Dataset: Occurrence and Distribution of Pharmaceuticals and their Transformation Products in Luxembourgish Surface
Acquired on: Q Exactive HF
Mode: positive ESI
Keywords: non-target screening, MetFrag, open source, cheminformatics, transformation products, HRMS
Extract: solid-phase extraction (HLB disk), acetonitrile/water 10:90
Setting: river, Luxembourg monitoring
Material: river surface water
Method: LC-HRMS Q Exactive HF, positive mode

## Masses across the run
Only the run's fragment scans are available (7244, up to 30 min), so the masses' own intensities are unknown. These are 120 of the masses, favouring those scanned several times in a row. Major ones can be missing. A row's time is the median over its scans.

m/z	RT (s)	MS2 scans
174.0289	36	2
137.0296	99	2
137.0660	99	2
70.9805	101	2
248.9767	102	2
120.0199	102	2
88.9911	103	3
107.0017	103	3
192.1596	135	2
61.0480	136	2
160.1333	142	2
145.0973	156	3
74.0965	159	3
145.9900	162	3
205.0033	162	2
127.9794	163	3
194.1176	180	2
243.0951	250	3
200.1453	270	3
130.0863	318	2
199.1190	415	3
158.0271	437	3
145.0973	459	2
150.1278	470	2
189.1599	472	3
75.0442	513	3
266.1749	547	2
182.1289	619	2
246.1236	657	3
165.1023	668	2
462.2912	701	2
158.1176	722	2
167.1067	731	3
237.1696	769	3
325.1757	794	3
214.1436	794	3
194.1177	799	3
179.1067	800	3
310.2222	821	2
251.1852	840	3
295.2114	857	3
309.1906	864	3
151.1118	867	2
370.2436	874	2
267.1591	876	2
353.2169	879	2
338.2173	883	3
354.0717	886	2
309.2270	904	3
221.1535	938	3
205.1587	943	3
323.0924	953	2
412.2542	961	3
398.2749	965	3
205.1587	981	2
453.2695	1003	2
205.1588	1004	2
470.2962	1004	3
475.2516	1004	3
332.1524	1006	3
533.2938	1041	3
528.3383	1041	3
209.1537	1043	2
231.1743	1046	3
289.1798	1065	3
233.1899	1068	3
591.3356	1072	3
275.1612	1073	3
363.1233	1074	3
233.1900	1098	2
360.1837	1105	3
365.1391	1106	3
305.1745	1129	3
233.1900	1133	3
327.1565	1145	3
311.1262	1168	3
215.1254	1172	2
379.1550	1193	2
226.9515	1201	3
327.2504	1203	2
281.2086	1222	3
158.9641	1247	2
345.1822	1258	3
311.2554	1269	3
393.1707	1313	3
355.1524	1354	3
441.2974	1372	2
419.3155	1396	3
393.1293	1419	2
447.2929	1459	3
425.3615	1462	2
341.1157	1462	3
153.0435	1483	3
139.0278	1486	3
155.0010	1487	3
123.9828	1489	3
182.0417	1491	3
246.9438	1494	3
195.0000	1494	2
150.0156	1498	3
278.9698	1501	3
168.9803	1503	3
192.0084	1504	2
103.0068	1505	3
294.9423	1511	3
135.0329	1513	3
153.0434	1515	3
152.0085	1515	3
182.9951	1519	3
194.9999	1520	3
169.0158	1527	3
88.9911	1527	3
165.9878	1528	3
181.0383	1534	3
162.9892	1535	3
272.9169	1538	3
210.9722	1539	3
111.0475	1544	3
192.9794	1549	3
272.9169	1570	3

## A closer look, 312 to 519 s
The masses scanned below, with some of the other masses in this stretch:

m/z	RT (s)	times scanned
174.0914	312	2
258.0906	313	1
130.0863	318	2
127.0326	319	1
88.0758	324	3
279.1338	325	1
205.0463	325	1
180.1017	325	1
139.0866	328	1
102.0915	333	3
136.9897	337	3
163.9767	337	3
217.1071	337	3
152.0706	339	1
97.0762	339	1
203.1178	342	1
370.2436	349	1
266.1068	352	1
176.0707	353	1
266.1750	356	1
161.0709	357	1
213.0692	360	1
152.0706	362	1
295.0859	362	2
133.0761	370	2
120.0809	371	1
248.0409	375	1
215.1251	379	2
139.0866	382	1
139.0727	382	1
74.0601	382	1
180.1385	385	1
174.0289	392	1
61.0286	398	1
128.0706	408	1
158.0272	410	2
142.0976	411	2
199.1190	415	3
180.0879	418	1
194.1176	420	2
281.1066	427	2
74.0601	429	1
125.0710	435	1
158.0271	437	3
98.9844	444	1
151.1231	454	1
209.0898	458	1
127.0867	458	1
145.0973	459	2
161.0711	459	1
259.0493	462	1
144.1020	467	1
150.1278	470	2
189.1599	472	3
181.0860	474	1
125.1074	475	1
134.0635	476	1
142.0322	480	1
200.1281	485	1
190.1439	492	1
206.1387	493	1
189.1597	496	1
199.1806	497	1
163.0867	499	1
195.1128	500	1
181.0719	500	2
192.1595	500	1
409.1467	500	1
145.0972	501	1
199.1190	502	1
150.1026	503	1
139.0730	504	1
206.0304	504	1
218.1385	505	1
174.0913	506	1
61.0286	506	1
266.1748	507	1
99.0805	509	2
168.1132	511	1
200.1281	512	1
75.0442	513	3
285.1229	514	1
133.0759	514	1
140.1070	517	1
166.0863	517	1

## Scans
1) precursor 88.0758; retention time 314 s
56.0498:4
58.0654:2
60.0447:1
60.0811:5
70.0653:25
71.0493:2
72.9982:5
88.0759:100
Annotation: Composition C4H10NO+; not identified further. (p = 1.00).
Fragment ions: 88.0759 C4H10NO+ (precursor); 71.0493 C4H7O+ loss of NH3; 70.0653 C4H8N+ loss of H2O; 60.0811 C3H10N+ loss of CO; 58.0654 C3H8N+ loss of CH2O; 56.0498 C3H6N+ loss of CH4O

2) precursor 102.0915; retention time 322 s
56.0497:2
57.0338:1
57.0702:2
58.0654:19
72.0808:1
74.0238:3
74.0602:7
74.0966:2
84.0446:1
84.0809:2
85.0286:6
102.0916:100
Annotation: Composition C5H12NO+; not identified further. (p = 1.00).
Fragment ions: 102.0916 C5H12NO+ (precursor); 84.0809 C5H10N+ loss of H2O; 74.0966 C4H12N+ loss of CO; 74.0602 C3H8NO+ loss of C2H4; 72.0808 C4H10N+ loss of CH2O; 58.0654 C3H8N+ loss of C2H4O; 57.0702 C4H9+ loss of CH3NO; 57.0338 C3H5O+ loss of C2H7N; 56.0497 C3H6N+ loss of C2H6O

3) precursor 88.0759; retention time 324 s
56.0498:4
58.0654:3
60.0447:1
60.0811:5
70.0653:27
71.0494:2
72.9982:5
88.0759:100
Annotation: Composition C4H10NO+; not identified further. (p = 1.00).
Fragment ions: 88.0759 C4H10NO+ (precursor); 71.0494 C4H7O+ loss of NH3; 70.0653 C4H8N+ loss of H2O; 60.0811 C3H10N+ loss of CO; 60.0447 C2H6NO+ loss of C2H4; 58.0654 C3H8N+ loss of CH2O; 56.0498 C3H6N+ loss of CH4O

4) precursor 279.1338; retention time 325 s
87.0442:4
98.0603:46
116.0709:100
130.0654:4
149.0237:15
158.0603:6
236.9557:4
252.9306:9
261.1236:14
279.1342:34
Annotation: Likely formula C14H18N2O4 ([M+H]+, ion C14H19N2O4+). (p = 0.78).
Fragment ions: 279.1342 C14H19N2O4+ (precursor); 261.1236 C14H17N2O3+ loss of H2O; 158.0603 C10H8NO+ loss of C4H11NO3; 149.0237 C8H5O3+ loss of C6H14N2O; 130.0654 C9H8N+ loss of C5H11NO4; 116.0709 C5H10NO2+ loss of C9H9NO2; 98.0603 C5H8NO+ loss of C9H11NO3; 87.0442 C4H7O2+ loss of C10H12N2O2

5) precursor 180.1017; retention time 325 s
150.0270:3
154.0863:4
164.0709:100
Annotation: Composition C10H14NO2+; not identified further. (p = 0.98).
Fragment ions: 164.0709 C9H10NO2+ loss of CH4; 154.0863 C8H12NO2+ loss of C2H2

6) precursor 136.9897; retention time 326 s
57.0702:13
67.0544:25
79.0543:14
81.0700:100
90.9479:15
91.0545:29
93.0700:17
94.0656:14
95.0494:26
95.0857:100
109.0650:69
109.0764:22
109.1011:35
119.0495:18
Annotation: Mass differences fit C2H6O to 90.9479.

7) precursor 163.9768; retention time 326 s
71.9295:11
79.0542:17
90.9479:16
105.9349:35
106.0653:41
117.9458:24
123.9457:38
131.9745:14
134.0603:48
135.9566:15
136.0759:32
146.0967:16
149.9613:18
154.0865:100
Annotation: Likely inorganic or metal-containing ion. (p = 0.80)

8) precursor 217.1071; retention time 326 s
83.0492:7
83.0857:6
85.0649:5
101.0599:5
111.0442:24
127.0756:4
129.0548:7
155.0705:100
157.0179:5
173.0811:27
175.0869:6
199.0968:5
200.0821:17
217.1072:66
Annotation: Composition C10H17O5+; not identified further. (p = 0.99).
Fragment ions: 217.1072 C10H17O5+ (precursor); 199.0968 C10H15O4+ loss of H2O; 173.0811 C8H13O4+ loss of C2H4O; 155.0705 C8H11O3+ loss of C2H6O2; 129.0548 C6H9O3+ loss of C4H8O2; 111.0442 C6H7O2+ loss of C4H10O3; 101.0599 C5H9O2+ loss of C5H8O3; 85.0649 C5H9O+ loss of C5H8O4; 83.0857 C6H11+ loss of C4H6O5; 83.0492 C5H7O+ loss of C5H10O4

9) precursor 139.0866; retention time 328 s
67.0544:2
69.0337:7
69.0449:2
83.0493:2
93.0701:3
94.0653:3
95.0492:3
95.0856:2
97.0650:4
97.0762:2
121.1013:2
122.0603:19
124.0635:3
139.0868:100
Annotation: Composition C7H11N2O+; not identified further. (p = 0.99).
Fragment ions: 139.0868 C7H11N2O+ (precursor); 122.0603 C7H8NO+ loss of NH3; 97.0762 C5H9N2+ loss of C2H2O; 97.0650 C6H9O+ loss of CH2N2; 95.0492 C6H7O+ loss of CH4N2; 94.0653 C6H8N+ loss of CH3NO; 83.0493 C5H7O+ loss of C2H4N2; 69.0449 C3H5N2+ loss of C4H6O; 69.0337 C4H5O+ loss of C3H6N2; 67.0544 C5H7+ loss of C2H4N2O

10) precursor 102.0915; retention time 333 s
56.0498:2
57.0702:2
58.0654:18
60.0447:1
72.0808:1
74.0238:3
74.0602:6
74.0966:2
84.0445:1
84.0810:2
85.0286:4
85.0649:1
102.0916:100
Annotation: Composition C5H12NO+; not identified further. (p = 1.00).
Fragment ions: 102.0916 C5H12NO+ (precursor); 84.0810 C5H10N+ loss of H2O; 74.0966 C4H12N+ loss of CO; 74.0602 C3H8NO+ loss of C2H4; 72.0808 C4H10N+ loss of CH2O; 58.0654 C3H8N+ loss of C2H4O; 57.0702 C4H9+ loss of CH3NO; 56.0498 C3H6N+ loss of C2H6O

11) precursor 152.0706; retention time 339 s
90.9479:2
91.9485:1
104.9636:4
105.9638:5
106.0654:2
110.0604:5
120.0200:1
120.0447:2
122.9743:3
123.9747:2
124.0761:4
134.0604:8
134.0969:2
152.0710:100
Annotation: Composition C8H10NO2+; not identified further. (p = 1.00).
Fragment ions: 152.0710 C8H10NO2+ (precursor); 134.0604 C8H8NO+ loss of H2O; 124.0761 C7H10NO+ loss of CO; 120.0447 C7H6NO+ loss of CH4O; 120.0200 C7H4O2+•; 110.0604 C6H8NO+ loss of C2H2O; 106.0654 C7H8N+ loss of CH2O2
Candidates for C8H9NO2 [M+H]+, with the chance of each: Acetaminophen, CC(=O)Nc1ccc(O)cc1, p=6%; 2,6,7,8-tetrahydro-1,2-benzoxazin-5-one, O=C1CCCC2=C1C=CNO2, p=4%; none of these, p=90%

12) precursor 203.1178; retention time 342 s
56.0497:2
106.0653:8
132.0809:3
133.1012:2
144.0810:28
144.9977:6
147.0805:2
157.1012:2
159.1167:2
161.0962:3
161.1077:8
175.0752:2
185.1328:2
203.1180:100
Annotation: Composition C12H15N2O+; not identified further. (p = 1.00).
Fragment ions: 203.1180 C12H15N2O+ (precursor); 161.1077 C10H13N2+ loss of C2H2O; 161.0962 C11H13O+ loss of CH2N2; 147.0805 C10H11O+ loss of C2H4N2; 144.0810 C10H10N+ loss of C2H5NO; 133.1012 C10H13+ loss of C2H2N2O; 132.0809 C9H10N+ loss of C3H5NO; 106.0653 C7H8N+ loss of C5H7NO; 56.0497 C3H6N+ loss of C9H9NO

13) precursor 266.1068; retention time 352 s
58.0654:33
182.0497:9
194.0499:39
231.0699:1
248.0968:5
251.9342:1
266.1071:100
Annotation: Likely formula C11H15N5OS ([M+H]+, ion C11H16N5OS+). (p = 0.76).
Fragment ions: 266.1071 C11H16N5OS+ (precursor); 248.0968 C11H14N5S+ loss of H2O; 194.0499 C7H8N5S+ loss of C4H8O; 182.0497 C6H8N5S+ loss of C5H8O; 58.0654 C3H8N+
Candidates for C11H15N5OS [M+H]+, with the chance of each: CSc1nc(NCC=C(C)CO)c2[nH]cnc2n1, p=49%; none of these, p=51%

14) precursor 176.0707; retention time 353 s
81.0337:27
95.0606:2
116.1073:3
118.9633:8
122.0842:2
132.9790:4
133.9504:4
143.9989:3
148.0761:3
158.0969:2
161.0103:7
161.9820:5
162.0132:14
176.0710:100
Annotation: Likely formula C10H9NO2 ([M+H]+, ion C10H10NO2+).

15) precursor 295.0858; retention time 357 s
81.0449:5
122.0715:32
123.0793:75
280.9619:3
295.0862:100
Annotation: Likely formula C12H14N4O3S ([M+H]+, ion C12H15N4O3S+). (p = 0.73).
Fragment ions: 295.0862 C12H15N4O3S+ (precursor); 123.0793 C6H9N3+•; 122.0715 C6H8N3+ loss of C6H7NO3S; 81.0449 C4H5N2+
Candidates for C12H14N4O3S [M+H]+, with the chance of each: Cc1ncc(Cn2c(C)c(CC(=O)O)sc2=O)c(N)n1 (in silico), p=14%; Cc1ncc(C[n+]2csc(C(O)C(=O)[O-])c2C)c(N)n1 (in silico), p=3%; none of these, p=83%

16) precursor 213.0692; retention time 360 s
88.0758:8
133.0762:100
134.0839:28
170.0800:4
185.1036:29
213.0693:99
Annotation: Likely formula C9H12N2O2S ([M+H]+, ion C9H13N2O2S+). (p = 0.93).
Fragment ions: 213.0693 C9H13N2O2S+ (precursor); 134.0839 C8H10N2+•; 133.0762 C8H9N2+ loss of CH4O2S; 88.0758 C4H10NO+ loss of C5H3NOS

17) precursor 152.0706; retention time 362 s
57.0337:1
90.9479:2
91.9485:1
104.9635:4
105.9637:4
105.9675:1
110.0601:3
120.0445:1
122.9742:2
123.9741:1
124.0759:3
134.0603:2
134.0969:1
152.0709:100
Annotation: Composition C8H10NO2+; not identified further.

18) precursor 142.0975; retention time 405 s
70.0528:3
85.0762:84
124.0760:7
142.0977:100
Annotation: Composition C6H12N3O+; not identified further. Possibly formed in the source. (p = 1.00).
Fragment ions: 142.0977 C6H12N3O+ (precursor); 85.0762 C4H9N2+ loss of C2H3NO

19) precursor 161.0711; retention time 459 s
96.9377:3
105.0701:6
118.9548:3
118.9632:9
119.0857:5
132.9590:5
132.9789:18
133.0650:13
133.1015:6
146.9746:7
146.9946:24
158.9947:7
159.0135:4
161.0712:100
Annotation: Best ion formula, uncertain: C9H9N2O+. The call may need more than this one scan.

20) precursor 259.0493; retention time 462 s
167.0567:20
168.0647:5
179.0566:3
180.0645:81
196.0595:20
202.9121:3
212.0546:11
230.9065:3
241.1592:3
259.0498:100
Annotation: Fragments with one fitting formula: 167.0567 C6H7N4O2+. Ranked ion formulas (unconfirmed): C8H11N4O4S+, score 0.66. The first would be C8H10N4O4S as [M+H]+.

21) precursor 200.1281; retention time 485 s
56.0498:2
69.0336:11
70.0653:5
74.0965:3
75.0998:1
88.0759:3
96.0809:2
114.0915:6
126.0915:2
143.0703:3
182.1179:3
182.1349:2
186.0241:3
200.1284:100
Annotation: Composition C10H18NO3+; not identified further. (p = 0.99).
Fragment ions: 200.1284 C10H18NO3+ (precursor); 182.1179 C10H16NO2+ loss of H2O; 143.0703 C7H11O3+ loss of C3H7N; 126.0915 C7H12NO+ loss of C3H6O2; 114.0915 C6H12NO+ loss of C4H6O2; 96.0809 C6H10N+ loss of C4H8O3; 88.0759 C4H10NO+ loss of C6H8O2; 74.0965 C4H12N+ loss of C6H6O3; 70.0653 C4H8N+ loss of C6H10O3; 69.0336 C4H5O+ loss of C6H13NO2; 56.0498 C3H6N+ loss of C7H12O3

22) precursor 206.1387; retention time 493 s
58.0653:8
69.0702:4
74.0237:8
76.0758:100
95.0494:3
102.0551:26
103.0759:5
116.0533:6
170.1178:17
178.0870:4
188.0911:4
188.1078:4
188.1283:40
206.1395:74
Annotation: Neutral formula C9H19NO4 ([M+H]+); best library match Dexpanthenol, SMILES CC(C)(CO)C(O)C(=O)NCCCO. (Fatty Acyls).
Fragment ions: 206.1395 C9H20NO4+ (precursor); 188.1283 C9H18NO3+ loss of H2O; 170.1178 C9H16NO2+ loss of 2 H2O; 103.0759 C5H11O2+ (*C(O)C(C)(C)CO); 102.0551 C4H8NO2+ (*C(=O)NCCCO); 95.0494 C6H7O+; 76.0758 C3H10NO+ loss of C6H10O3; 74.0237 C2H4NO2+ loss of C7H16O2; 69.0702 C5H9+ loss of C4H11NO4; 58.0653 C3H8N+ loss of C6H12O4

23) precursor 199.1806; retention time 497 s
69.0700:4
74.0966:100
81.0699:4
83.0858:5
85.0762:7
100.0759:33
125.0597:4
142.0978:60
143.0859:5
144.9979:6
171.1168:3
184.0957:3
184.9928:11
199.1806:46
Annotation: Likely formula C11H22N2O ([M+H]+, ion C11H23N2O+). (p = 0.94). Class: Organic carbonic acids and derivatives.
Fragment ions: 199.1806 C11H23N2O+ (precursor); 100.0759 C5H10NO+ loss of C6H13N; 85.0762 C4H9N2+ loss of C7H14O; 83.0858 C6H11+ loss of C5H12N2O; 74.0966 C4H12N+ loss of C7H11NO; 69.0700 C5H9+ loss of C6H14N2O
Candidates for C11H22N2O [M+H]+, with the chance of each: 3-cyclohexyl-1,1-diethylurea, CCN(CC)C(=O)NC1CCCCC1, p=27%; none of these, p=73%

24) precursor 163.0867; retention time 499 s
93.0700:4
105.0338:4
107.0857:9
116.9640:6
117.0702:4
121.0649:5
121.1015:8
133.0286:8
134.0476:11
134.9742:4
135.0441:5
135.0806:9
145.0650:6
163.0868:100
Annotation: Best ion formula, uncertain: C9H11N2O+.

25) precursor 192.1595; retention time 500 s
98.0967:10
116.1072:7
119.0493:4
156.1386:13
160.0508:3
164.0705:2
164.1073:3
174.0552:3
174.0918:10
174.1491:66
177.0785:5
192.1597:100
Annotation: Best ion formula, uncertain: C9H22NO3+. The call may need more than this one scan. (p = 0.83).
Fragment ions: 192.1597 C9H22NO3+ (precursor); 174.1491 C9H20NO2+ loss of H2O; 156.1386 C9H18NO+ loss of 2 H2O; 116.1072 C6H14NO+ loss of C3H8O2; 98.0967 C6H12N+
Candidates for C9H21NO3 [M+H]+, with the chance of each: Triisopropanolamine, CC(O)CN(CC(C)O)CC(C)O, p=38%; none of these, p=62%

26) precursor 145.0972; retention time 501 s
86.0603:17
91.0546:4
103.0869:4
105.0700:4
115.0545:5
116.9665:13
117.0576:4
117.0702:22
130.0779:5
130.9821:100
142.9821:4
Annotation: Likely formula C6H12N2O2 ([M+H]+, ion C6H13N2O2+).

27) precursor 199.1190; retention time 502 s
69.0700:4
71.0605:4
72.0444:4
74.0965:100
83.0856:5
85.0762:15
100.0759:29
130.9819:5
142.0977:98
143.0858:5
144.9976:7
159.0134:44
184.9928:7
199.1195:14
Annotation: Tentatively Mebicar, CN1C(=O)N(C)C2C1N(C)C(=O)N2C (C8H14N4O2, [M+H]+). (p = 0.66). Class: Azolidines.
Fragment ions: 199.1195 C8H15N4O2+ (precursor); 142.0977 C6H12N3O+ loss of C2H3NO; 100.0759 C5H10NO+ loss of C3H5N3O; 85.0762 C4H9N2+ loss of C4H6N2O2; 83.0856 C6H11+ loss of C2H4N4O2; 74.0965 C4H12N+ loss of C4H3N3O2; 72.0444 C3H6NO+ loss of C5H9N3O; 71.0605 C3H7N2+ loss of C5H8N2O2; 69.0700 C5H9+ loss of C3H6N4O2
Candidates for C8H14N4O2 [M+H]+, with the chance of each: Mebicar, CN1C(=O)N(C)C2C1N(C)C(=O)N2C, p=66%; none of these, p=34%

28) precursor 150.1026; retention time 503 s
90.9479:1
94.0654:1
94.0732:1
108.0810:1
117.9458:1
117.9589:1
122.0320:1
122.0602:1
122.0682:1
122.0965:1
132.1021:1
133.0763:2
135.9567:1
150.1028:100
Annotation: Likely formula C8H11N3 ([M+H]+, ion C8H12N3+).

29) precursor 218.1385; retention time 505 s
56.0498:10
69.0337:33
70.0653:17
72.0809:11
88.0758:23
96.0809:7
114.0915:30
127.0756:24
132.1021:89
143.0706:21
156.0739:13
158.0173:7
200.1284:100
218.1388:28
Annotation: Composition C10H20NO4+; not identified further. (p = 1.00).
Fragment ions: 218.1388 C10H20NO4+ (precursor); 200.1284 C10H18NO3+ loss of H2O; 143.0706 C7H11O3+ loss of C3H9NO; 132.1021 C6H14NO2+ loss of C4H6O2; 127.0756 C7H11O2+ loss of C3H9NO2; 114.0915 C6H12NO+ loss of C4H8O3; 96.0809 C6H10N+ loss of C4H10O4; 88.0758 C4H10NO+ loss of C6H10O3; 72.0809 C4H10N+ loss of C6H10O4; 70.0653 C4H8N+ loss of C6H12O4; 69.0337 C4H5O+ loss of C6H15NO3; 56.0498 C3H6N+ loss of C7H14O4

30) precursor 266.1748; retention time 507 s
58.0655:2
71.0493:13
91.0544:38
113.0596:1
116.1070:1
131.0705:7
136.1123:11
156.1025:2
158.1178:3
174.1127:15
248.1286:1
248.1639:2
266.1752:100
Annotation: Composition C15H24NO3+; not identified further. (p = 1.00).
Fragment ions: 266.1752 C15H24NO3+ (precursor); 174.1127 C8H16NO3+ loss of C7H8; 158.1178 C8H16NO2+ loss of C7H8O; 156.1025 C8H14NO2+ loss of C7H10O; 136.1123 C9H14N+ loss of C6H10O3; 131.0705 C6H11O3+ loss of C9H13N; 91.0544 C7H7+ loss of C8H17NO3; 71.0493 C4H7O+ loss of C11H17NO2; 58.0655 C3H8N+

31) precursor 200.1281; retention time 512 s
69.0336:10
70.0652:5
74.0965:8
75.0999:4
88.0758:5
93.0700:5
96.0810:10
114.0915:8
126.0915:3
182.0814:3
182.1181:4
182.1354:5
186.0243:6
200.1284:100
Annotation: Composition C10H18NO3+; not identified further. (p = 0.99).
Fragment ions: 200.1284 C10H18NO3+ (precursor); 182.1181 C10H16NO2+ loss of H2O; 126.0915 C7H12NO+ loss of C3H6O2; 114.0915 C6H12NO+ loss of C4H6O2; 96.0810 C6H10N+ loss of C4H8O3; 93.0700 C7H9+ loss of C3H9NO3; 88.0758 C4H10NO+ loss of C6H8O2; 74.0965 C4H12N+ loss of C6H6O3; 70.0652 C4H8N+ loss of C6H10O3; 69.0336 C4H5O+ loss of C6H13NO2

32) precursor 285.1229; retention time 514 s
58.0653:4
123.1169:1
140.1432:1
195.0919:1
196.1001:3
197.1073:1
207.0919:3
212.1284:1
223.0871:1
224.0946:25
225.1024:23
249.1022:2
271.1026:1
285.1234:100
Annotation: Likely formula C16H16N2O3 ([M+H]+, ion C16H17N2O3+). (p = 0.81).
Fragment ions: 285.1234 C16H17N2O3+ (precursor); 249.1022 C16H13N2O+ loss of 2 H2O; 225.1024 C14H13N2O+ loss of C2H4O2; 224.0946 C14H12N2O+•; 223.0871 C14H11N2O+ loss of C2H6O2; 207.0919 C14H11N2+ loss of C2H6O3; 197.1073 C13H13N2+ loss of C3H4O3; 196.1001 C13H12N2+•; 195.0919 C13H11N2+ loss of C3H6O3; 58.0653 C3H8N+
Candidates for C16H16N2O3 [M+H]+, with the chance of each: 5-(9H-pyrido[3,4-b]indol-1-yl)pent-4-ene-1,2,3-triol, OCC(O)C(O)C=Cc1nccc2c1[nH]c1ccccc12, p=46%; none of these, p=54%

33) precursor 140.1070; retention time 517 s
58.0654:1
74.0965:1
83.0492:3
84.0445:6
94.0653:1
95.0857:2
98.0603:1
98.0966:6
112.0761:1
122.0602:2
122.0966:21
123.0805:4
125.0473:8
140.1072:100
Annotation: Likely formula C8H13NO ([M+H]+, ion C8H14NO+). (p = 0.95).
Fragment ions: 140.1072 C8H14NO+ (precursor); 123.0805 C8H11O+ loss of NH3; 122.0966 C8H12N+ loss of H2O; 112.0761 C6H10NO+ loss of C2H4; 98.0966 C6H12N+ loss of C2H2O; 95.0857 C7H11+ loss of CH3NO; 94.0653 C6H8N+ loss of C2H6O; 84.0445 C4H6NO+ loss of C4H8; 83.0492 C5H7O+ loss of C3H7N
Candidates for C8H13NO [M+H]+, with the chance of each: 5-imino-3,3-dimethylcyclohexan-1-one, CC1(C)CC(=N)CC(=O)C1, p=21%; CC1=CC(=O)CC(C)(C)N1 (in silico), p=3%; none of these, p=76%

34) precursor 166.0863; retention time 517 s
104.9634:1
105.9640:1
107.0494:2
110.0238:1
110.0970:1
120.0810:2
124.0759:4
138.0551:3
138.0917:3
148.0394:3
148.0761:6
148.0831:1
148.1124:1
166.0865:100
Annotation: Likely formula C9H11NO2 ([M+H]+, ion C9H12NO2+). (p = 0.86).
Fragment ions: 166.0865 C9H12NO2+ (precursor); 148.0761 C9H10NO+ loss of H2O; 138.0917 C8H12NO+ loss of CO; 138.0551 C7H8NO2+ loss of C2H4; 124.0759 C7H10NO+ loss of C2H2O; 120.0810 C8H10N+ loss of CH2O2; 110.0970 C7H12N+ loss of C2O2; 110.0238 C5H4NO2+ loss of C4H8; 107.0494 C7H7O+ loss of C2H5NO
Candidates for C9H11NO2 [M+H]+, with the chance of each: O=C1CCC2=C(CCCC2=O)N1, p=14%; 2-ethenyl-3-oxa-1-azaspiro[4.4]non-1-en-4-one, C=CC1=NC2(CCCC2)C(=O)O1, p=4%; none of these, p=82%

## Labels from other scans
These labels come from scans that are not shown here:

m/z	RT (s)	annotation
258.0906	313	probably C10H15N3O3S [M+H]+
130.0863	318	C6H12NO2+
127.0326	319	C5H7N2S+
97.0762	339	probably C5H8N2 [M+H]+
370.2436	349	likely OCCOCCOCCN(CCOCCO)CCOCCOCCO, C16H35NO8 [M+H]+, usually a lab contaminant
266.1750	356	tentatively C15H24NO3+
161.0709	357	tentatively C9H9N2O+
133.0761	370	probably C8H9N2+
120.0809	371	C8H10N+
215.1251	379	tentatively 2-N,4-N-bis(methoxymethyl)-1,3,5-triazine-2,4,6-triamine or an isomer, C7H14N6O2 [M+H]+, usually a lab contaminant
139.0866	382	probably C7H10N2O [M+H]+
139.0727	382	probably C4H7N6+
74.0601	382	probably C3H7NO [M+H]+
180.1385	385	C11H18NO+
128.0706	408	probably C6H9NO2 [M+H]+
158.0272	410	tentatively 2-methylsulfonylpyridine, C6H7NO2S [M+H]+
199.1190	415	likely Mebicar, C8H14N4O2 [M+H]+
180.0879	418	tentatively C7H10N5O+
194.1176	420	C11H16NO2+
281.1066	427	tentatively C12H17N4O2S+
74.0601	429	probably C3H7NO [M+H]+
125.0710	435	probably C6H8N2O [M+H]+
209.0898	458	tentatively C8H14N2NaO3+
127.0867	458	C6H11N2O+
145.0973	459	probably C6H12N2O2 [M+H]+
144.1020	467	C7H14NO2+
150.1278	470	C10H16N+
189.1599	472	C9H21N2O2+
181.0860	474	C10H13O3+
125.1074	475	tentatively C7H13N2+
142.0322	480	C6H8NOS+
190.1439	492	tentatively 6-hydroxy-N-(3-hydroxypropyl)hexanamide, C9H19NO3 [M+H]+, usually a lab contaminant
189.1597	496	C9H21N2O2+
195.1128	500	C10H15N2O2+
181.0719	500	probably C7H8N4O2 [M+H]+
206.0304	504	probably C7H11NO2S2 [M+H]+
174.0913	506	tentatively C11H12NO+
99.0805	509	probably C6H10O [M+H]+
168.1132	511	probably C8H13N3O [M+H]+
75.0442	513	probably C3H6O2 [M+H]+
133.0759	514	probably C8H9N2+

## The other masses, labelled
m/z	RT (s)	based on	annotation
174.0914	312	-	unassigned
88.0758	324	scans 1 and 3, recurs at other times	C4H10NO+ (perhaps background, or a peak's tail)
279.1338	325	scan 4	probably C14H18N2O4 [M+H]+
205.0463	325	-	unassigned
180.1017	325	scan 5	C10H14NO2+
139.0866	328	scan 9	C7H11N2O+
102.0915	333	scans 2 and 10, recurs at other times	C5H12NO+ (perhaps background, or a peak's tail)
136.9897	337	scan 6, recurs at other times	unassigned (perhaps background, or a peak's tail)
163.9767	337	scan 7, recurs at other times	probably an inorganic or metal-containing ion (perhaps background, or a peak's tail)
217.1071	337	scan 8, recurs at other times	C10H17O5+ (perhaps background, or a peak's tail)
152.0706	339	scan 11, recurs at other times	C8H10NO2+ (perhaps background, or a peak's tail)
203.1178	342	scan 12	C12H15N2O+
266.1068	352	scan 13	probably C11H15N5OS [M+H]+
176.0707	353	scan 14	probably C10H9NO2 [M+H]+
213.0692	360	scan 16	probably C9H12N2O2S [M+H]+
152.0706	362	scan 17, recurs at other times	probably C8H10NO2+ (perhaps background, or a peak's tail)
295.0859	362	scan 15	probably C12H14N4O3S [M+H]+
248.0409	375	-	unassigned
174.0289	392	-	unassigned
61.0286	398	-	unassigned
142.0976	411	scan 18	C6H12N3O+
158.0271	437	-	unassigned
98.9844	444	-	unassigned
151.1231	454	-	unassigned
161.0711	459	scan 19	tentatively C9H9N2O+
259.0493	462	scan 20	unassigned
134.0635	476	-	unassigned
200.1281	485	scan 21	C10H18NO3+
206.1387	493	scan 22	putatively Dexpanthenol, C9H19NO4 [M+H]+
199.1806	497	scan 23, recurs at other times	probably C11H22N2O [M+H]+ (perhaps background, or a peak's tail)
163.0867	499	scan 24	tentatively C9H11N2O+
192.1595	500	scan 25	tentatively C9H22NO3+
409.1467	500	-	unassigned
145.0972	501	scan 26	probably C6H12N2O2 [M+H]+
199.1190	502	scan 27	tentatively Mebicar, C8H14N4O2 [M+H]+
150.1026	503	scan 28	probably C8H11N3 [M+H]+
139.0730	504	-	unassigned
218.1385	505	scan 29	C10H20NO4+
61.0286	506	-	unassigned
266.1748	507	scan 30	C15H24NO3+
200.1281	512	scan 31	C10H18NO3+
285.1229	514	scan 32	probably C16H16N2O3 [M+H]+
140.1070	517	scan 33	probably C8H13NO [M+H]+
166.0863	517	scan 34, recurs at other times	probably C9H11NO2 [M+H]+ (perhaps background, or a peak's tail)